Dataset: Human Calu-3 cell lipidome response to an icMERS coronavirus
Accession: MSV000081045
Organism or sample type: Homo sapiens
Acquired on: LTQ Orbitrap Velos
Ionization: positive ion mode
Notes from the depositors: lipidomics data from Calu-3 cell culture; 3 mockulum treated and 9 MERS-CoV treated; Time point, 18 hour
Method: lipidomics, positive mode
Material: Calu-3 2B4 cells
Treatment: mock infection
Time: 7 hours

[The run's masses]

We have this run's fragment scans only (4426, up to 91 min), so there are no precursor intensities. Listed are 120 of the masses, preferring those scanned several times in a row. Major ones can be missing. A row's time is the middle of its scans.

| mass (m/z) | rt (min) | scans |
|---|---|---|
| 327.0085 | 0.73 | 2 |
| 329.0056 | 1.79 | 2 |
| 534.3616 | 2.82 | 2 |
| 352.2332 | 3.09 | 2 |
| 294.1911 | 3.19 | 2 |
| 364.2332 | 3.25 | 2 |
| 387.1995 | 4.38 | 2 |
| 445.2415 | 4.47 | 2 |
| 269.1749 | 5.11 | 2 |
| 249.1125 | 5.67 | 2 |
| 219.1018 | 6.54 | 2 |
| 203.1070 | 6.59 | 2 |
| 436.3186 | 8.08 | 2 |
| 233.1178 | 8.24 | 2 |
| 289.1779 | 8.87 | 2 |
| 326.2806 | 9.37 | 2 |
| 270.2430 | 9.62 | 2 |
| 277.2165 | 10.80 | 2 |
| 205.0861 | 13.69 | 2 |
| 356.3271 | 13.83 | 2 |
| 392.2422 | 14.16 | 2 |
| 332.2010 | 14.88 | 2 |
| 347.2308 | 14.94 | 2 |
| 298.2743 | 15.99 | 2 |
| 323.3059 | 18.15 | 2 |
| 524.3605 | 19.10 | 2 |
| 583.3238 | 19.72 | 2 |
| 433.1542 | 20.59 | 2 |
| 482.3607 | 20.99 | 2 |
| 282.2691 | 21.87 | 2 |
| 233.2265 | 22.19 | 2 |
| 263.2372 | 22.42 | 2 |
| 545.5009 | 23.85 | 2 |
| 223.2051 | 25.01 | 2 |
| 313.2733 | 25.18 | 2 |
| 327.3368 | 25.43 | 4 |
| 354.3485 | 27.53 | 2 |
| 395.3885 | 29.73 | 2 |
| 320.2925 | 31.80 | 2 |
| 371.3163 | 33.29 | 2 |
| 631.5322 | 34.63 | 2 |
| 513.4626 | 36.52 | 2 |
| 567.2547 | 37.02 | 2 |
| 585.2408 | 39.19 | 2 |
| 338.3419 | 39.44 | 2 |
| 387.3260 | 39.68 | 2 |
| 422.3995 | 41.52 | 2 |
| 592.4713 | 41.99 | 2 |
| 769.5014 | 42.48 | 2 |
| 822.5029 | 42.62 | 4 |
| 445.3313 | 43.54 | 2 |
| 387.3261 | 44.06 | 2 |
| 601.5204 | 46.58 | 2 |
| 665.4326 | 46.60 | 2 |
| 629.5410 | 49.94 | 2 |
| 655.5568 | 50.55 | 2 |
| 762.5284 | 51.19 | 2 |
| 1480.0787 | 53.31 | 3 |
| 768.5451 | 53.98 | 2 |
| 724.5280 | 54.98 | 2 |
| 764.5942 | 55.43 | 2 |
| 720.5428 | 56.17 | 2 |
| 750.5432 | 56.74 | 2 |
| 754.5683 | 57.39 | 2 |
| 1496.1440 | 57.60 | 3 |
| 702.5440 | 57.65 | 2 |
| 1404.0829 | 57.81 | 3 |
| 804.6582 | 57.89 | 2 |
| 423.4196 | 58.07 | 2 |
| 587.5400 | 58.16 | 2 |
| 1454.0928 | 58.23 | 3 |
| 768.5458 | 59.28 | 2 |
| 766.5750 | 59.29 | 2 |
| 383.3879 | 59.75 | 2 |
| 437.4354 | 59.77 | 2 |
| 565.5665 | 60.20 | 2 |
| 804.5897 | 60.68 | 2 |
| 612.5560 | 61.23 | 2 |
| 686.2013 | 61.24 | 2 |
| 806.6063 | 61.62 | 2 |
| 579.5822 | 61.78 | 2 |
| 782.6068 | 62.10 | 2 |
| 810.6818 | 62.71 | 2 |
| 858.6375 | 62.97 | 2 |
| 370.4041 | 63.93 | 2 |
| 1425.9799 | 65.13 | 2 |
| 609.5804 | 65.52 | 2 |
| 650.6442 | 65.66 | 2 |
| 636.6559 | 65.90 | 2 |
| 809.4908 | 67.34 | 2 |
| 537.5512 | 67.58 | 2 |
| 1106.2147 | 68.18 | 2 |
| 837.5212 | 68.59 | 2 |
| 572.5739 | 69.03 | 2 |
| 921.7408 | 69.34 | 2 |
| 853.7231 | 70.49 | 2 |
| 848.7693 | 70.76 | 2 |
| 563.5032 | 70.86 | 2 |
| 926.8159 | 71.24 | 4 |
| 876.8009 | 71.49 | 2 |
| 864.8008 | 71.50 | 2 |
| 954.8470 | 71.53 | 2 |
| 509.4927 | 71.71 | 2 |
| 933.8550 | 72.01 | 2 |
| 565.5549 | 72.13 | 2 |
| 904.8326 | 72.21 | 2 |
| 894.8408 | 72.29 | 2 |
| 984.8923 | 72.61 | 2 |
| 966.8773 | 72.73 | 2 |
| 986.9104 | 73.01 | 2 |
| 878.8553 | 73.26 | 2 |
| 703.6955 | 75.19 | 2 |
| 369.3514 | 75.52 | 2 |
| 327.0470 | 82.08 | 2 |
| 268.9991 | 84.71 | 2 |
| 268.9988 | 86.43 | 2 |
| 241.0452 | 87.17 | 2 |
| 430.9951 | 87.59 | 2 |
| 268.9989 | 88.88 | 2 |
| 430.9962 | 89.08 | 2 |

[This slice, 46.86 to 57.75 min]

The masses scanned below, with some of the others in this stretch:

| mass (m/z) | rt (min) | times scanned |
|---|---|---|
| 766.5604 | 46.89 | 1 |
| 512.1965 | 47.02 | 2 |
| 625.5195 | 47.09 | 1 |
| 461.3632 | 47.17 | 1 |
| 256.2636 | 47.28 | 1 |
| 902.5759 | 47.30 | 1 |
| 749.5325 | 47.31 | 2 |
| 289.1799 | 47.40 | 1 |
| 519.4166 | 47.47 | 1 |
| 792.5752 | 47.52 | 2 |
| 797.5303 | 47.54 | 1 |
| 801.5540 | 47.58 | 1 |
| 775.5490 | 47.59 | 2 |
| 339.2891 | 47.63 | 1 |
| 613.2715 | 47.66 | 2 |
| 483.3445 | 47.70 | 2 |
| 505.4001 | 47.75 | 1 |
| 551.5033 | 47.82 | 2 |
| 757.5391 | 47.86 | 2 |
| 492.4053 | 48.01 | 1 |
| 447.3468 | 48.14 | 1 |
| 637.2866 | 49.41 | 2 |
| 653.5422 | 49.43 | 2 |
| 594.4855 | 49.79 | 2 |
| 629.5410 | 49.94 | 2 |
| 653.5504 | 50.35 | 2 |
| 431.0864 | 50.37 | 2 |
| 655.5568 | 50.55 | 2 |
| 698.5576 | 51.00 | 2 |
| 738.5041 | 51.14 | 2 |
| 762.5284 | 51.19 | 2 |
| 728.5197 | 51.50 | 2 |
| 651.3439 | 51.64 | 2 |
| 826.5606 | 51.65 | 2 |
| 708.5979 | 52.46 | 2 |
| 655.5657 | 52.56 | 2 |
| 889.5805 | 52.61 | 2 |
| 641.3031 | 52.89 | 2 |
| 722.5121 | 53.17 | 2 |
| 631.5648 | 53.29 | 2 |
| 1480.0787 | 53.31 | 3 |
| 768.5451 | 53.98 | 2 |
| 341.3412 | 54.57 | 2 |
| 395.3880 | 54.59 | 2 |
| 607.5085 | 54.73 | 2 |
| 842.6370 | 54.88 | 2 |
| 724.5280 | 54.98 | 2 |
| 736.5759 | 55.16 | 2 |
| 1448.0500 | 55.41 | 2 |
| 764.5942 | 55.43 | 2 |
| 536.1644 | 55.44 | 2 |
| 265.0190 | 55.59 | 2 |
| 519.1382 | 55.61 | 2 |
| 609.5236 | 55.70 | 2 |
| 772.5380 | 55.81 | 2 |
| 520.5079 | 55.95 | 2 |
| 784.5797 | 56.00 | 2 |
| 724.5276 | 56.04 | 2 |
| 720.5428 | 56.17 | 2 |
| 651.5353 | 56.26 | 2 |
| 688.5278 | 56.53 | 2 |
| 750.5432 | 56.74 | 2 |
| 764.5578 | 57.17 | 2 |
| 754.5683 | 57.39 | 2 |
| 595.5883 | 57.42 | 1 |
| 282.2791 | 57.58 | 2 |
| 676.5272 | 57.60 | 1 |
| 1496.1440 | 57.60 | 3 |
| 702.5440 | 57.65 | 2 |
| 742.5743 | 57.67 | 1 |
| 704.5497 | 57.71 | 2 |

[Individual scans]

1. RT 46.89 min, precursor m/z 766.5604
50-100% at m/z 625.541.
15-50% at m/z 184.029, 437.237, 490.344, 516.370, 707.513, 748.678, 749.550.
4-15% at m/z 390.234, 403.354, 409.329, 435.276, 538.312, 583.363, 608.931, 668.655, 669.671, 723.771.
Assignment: Best ion formula, uncertain: C40H81NO10P+. A better scan would help confirm this. Confidence 0.72.
Peak assignments:
  184.029 = C8H9O3P+•
  583.363 = C28H56O10P+
  625.541 = C38H73O6+

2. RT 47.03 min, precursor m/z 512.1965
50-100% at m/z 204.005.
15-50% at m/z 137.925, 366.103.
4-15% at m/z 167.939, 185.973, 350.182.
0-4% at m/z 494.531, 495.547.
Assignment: Tentatively globo-H, CC(=O)NC1C(O)OC(CO)C(O)C1OC1OC(CO)C(O)C(O)C1OC1OC(C)C(O)C(O)C1O or a related isomer (C20H35NO15, [M+H-H2O]+). Confidence 0.52. Class: Organooxygen compounds. A better scan would help confirm this.
Chance of each structure for C20H35NO15 [M+H-H2O]+:
  globo-H, CC(=O)NC1C(O)OC(CO)C(O)C1OC1OC(CO)C(O)C(O)C1OC1OC(C)C(O)C(O)C1O: 28%
  Glycan Le-X Trisaccharide, CC(=O)NC1C(O)OC(CO)C(OC2OC(CO)C(O)C(O)C2O)C1OC1OC(C)C(O)C(O)C1O: 7%
  Glycan Le-A Trisaccharide, CC(=O)NC1C(O)OC(CO)C(OC2OC(C)C(O)C(O)C2O)C1OC1OC(CO)C(O)C(O)C1O: 5%
  other: 60%
Peak assignments:
  350.182 = C15H28NO8+
  366.103 = C13H20NO11+

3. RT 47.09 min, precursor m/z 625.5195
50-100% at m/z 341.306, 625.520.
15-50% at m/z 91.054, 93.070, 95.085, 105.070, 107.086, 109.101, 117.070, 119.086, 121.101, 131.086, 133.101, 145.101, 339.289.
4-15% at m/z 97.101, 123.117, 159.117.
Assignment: Best ion formula, uncertain: C41H69O4+.
Peak assignments:
  91.054 = C7H7+
  93.070 = C7H9+
  95.085 = C7H11+
  97.101 = C7H13+
  105.070 = C8H9+
  107.086 = C8H11+
  109.101 = C8H13+
  117.070 = C9H9+
  119.086 = C9H11+
  121.101 = C9H13+
  123.117 = C9H15+
  131.086 = C10H11+
  133.101 = C10H13+
  145.101 = C11H13+
  159.117 = C12H15+
  339.289 = C21H39O3+
  341.306 = C21H41O3+
  625.520 = precursor

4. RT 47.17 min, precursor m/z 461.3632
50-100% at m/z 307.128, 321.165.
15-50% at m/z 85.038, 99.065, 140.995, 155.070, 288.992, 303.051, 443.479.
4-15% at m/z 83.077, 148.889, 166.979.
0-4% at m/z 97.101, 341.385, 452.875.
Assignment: Best ion formula, uncertain: C29H49O4+. A better scan would help confirm this. Much of the strong signal is not assigned to this ion.

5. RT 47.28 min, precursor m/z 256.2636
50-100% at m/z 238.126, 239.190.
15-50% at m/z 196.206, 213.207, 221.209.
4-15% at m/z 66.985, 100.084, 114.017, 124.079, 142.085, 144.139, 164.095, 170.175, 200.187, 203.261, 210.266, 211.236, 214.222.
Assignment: Best ion formula, uncertain: C16H34NO+.

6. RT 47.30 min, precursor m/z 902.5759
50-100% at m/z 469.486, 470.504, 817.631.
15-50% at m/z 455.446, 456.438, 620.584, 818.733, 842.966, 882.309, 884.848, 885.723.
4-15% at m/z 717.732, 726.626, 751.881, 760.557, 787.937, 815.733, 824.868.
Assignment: Best ion formula, uncertain: C47H85NO13P+. A better scan would help confirm this.

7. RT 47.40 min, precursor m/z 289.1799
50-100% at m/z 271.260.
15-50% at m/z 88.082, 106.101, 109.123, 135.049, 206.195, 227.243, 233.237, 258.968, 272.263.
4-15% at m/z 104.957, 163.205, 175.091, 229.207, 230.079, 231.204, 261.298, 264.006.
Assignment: Best ion formula, uncertain: C18H25O3+. A better scan would help confirm this. Much of the strong signal is not assigned to this ion.

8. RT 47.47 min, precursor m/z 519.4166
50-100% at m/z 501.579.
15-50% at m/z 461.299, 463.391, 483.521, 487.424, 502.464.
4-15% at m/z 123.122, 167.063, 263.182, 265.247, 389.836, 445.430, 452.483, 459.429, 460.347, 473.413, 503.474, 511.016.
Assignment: Best ion formula, uncertain: C31H55N2O4+. A better scan would help confirm this. Much of the strong signal is not assigned to this ion.

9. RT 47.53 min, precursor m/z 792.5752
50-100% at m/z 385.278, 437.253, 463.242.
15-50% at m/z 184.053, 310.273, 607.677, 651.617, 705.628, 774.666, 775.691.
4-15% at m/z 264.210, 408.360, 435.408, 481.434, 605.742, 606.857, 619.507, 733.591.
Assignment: Best ion formula, uncertain: C42H83NO10P+.

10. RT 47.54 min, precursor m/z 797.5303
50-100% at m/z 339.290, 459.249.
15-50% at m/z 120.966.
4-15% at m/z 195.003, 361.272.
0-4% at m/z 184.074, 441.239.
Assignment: Best ion formula, uncertain: C42H79NaO10P+.
Peak assignments:
  195.003 = C3H9NaO6P+
  339.290 = C21H39O3+
  361.272 = C21H38NaO3+
  459.249 = C21H41NaO7P+

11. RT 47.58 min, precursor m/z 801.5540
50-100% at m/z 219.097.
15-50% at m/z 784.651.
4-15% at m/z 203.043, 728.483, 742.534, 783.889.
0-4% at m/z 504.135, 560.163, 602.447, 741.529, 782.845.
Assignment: Best ion formula, uncertain: C48H73N4O6+. Another ion of the same compound would help confirm this.

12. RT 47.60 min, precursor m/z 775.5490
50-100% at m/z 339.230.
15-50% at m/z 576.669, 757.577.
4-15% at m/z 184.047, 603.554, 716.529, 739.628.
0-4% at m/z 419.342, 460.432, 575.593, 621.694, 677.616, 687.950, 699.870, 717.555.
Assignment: Best ion formula, uncertain: C42H80O10P+. A better scan would help confirm this. Confidence 0.72.
Peak assignments:
  339.230 = C16H36O5P+
  603.554 = C36H75O6+

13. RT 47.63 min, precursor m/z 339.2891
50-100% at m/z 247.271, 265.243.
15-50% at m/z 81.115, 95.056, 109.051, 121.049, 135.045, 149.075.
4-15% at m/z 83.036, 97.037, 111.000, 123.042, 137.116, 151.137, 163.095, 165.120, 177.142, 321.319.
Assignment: Best ion formula, uncertain: C21H39O3+. A better scan would help confirm this. Much of the strong signal is not assigned to this ion.

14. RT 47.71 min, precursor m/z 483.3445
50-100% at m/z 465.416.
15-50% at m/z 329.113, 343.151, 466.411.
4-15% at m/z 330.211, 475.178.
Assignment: The ion is C29H48NaO4+. A better scan would help confirm this.

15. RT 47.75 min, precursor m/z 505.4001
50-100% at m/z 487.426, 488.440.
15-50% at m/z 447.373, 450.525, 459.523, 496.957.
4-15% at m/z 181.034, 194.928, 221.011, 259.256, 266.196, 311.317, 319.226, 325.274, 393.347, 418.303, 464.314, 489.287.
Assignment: Best ion formula, uncertain: C30H53N2O4+. A better scan would help confirm this.

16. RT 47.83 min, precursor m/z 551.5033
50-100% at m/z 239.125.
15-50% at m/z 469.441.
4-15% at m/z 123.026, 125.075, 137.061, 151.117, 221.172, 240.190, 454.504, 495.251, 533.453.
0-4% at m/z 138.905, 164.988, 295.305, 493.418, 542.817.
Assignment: Best ion formula, uncertain: C35H67O4+.

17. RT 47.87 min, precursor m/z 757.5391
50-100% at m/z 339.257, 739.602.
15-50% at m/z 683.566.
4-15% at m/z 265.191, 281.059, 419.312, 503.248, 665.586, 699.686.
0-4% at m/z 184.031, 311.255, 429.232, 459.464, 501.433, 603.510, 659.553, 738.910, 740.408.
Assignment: Best ion formula, uncertain: C42H78O9P+. A better scan would help confirm this. Much of the strong signal is not assigned to this ion.

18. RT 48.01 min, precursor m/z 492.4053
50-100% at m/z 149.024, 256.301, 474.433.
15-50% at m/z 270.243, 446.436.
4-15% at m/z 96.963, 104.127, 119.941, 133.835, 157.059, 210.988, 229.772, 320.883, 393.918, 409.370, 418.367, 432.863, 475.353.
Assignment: Best ion formula, uncertain: C30H54NO4+. A better scan would help confirm this. Confidence 0.74.
Peak assignments:
  149.024 = C8H5O3+
  256.301 = C17H38N+
  270.243 = C16H32NO2+
  409.370 = C29H47N+•
  418.367 = C27H48NO2+ (C3H6O2 lost)

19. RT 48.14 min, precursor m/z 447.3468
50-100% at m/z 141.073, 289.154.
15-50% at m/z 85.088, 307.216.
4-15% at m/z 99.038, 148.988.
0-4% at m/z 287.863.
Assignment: Best ion formula, uncertain: C28H47O4+. A better scan would help confirm this. Much of the strong signal is not assigned to this ion.

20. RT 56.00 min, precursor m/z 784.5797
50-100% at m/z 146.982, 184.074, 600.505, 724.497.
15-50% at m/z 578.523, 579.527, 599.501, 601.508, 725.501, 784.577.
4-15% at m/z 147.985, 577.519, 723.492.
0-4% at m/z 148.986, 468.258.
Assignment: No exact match. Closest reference: PC 34:1 ([M+Na]+ 782.5670), shifted by +2.0157 (+H2). Formula C42H84NO8P, [M+Na]+. The scaffold is a hypothesis.
Peak assignments:
  146.982 = C2H5NaO4P+
  784.577 = precursor

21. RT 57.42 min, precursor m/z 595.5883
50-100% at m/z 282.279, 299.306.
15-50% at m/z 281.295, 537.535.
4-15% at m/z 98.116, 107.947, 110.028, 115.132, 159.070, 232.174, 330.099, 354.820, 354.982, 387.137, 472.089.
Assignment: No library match. Candidate ion formulas, none certain: C36H75N4O2+ 0.33.

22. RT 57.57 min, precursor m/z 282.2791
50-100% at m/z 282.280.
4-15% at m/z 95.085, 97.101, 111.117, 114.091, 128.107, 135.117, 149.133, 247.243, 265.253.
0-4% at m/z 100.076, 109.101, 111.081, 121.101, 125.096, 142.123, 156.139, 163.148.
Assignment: Tentatively the lipid FA 18:1 amide (C18H35NO, [M+H]+). Confidence 0.62.
Peak assignments:
  95.085 = C7H11+
  97.101 = C7H13+
  100.076 = C5H10NO+
  109.101 = C8H13+
  111.081 = C7H11O+
  111.117 = C8H15+
  114.091 = C6H12NO+
  121.101 = C9H13+
  125.096 = C8H13O+
  128.107 = C7H14NO+
  135.117 = C10H15+
  142.123 = C8H16NO+
  149.133 = C11H17+
  156.139 = C9H18NO+
  247.243 = C18H31+ (H2O + NH3 lost)
  265.253 = C18H33O+ (NH3 lost)
  282.280 = precursor

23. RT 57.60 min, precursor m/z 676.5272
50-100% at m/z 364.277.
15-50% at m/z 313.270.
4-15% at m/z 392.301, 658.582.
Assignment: Probably PE O-32:1, C37H74NO7P, as [M+H]+. A better scan would help confirm this. Confidence 0.89.

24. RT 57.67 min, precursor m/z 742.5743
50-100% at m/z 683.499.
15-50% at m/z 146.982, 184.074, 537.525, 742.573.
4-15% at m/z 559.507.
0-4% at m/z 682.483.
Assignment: Best ion formula, uncertain: C40H82NNaO7P+. Confidence 0.71. Class: Glycerophospholipids.
Peak assignments:
  146.982 = C2H5NaO4P+
  537.525 = C35H69O3+
  559.507 = C35H68NaO3+
  683.499 = C37H73NaO7P+ (C3H9N lost)
  742.573 = precursor

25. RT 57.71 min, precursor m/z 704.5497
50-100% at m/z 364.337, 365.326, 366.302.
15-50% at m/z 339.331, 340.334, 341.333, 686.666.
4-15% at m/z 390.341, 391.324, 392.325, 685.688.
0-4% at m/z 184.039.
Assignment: Best ion formula, uncertain: C39H77NO7P+. The selected precursor is its M+2 isotope peak.

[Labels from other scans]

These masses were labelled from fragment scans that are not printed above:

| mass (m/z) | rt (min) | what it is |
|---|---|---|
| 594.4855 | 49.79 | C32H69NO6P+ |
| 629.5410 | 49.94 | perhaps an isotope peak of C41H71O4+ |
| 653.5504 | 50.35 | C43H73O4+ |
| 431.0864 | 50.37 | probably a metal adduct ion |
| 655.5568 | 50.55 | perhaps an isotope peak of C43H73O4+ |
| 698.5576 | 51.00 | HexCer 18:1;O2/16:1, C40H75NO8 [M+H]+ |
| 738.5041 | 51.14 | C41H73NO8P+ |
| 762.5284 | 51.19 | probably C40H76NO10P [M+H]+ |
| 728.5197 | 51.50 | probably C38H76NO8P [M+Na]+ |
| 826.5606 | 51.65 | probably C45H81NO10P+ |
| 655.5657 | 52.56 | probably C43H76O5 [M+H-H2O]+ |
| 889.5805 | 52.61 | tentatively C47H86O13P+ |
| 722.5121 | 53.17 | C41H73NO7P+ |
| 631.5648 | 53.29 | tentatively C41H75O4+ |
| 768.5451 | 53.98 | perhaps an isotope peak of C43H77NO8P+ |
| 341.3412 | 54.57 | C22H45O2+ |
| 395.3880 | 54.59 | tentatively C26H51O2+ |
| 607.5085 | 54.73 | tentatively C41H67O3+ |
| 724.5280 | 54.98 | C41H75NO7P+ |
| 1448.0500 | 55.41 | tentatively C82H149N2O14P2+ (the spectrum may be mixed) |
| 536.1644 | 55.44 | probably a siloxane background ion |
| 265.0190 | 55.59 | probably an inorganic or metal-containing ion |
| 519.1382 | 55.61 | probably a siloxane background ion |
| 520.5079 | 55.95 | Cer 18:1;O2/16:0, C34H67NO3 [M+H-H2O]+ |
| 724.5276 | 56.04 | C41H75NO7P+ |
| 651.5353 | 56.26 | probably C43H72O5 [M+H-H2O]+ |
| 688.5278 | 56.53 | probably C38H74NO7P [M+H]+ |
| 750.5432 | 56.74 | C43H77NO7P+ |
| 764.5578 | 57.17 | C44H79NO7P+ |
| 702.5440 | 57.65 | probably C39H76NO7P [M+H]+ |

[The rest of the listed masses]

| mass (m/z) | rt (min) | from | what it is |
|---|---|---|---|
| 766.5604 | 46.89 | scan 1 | tentatively C40H81NO10P+ |
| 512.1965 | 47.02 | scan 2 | tentatively globo-H or an isomer, C20H35NO15 [M+H-H2O]+ |
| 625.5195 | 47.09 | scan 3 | tentatively C41H69O4+ |
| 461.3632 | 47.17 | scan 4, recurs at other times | tentatively C29H49O4+ (the spectrum may be mixed) (perhaps background, or a peak's tail) |
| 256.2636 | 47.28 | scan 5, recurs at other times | tentatively C16H34NO+ (perhaps background, or a peak's tail) |
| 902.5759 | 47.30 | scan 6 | tentatively C47H85NO13P+ |
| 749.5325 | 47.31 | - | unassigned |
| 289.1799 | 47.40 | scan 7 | tentatively C18H25O3+ (the spectrum may be mixed) |
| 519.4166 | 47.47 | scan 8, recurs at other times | tentatively C31H55N2O4+ (the spectrum may be mixed) (perhaps background, or a peak's tail) |
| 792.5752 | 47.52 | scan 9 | tentatively C42H83NO10P+ |
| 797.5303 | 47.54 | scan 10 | tentatively C42H79NaO10P+ |
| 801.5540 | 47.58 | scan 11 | tentatively C48H73N4O6+ |
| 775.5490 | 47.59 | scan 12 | tentatively C42H80O10P+ |
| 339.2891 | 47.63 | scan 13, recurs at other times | tentatively C21H39O3+ (the spectrum may be mixed) (perhaps background, or a peak's tail) |
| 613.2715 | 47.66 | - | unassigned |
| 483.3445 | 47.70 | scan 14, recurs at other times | probably C29H48NaO4+ (perhaps background, or a peak's tail) |
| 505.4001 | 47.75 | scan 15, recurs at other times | tentatively C30H53N2O4+ (perhaps background, or a peak's tail) |
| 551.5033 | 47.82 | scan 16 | tentatively C35H67O4+ |
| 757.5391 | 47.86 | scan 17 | tentatively C42H78O9P+ (the spectrum may be mixed) |
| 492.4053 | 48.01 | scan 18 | tentatively C30H54NO4+ |
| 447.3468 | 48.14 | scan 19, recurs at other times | tentatively C28H47O4+ (the spectrum may be mixed) (perhaps background, or a peak's tail) |
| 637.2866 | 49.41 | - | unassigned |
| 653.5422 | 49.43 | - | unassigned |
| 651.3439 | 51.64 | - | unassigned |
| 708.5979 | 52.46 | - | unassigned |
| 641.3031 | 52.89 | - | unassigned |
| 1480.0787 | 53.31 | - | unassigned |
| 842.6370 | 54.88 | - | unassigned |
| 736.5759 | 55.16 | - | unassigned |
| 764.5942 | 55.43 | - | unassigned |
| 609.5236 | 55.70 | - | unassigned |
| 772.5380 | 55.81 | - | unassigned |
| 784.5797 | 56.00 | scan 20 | probably C42H84NO8P [M+Na]+ |
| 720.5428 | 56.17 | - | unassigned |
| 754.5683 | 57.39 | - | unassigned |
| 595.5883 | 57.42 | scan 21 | unassigned |
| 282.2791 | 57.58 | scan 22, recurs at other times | tentatively FA 18:1 amide, C18H35NO [M+H]+, usually a lab contaminant (perhaps background, or a peak's tail) |
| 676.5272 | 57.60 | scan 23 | likely PE O-32:1, C37H74NO7P [M+H]+ |
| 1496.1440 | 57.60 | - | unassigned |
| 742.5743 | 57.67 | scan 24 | tentatively C40H82NNaO7P+ |
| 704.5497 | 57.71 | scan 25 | perhaps an isotope peak of C39H77NO7P+ |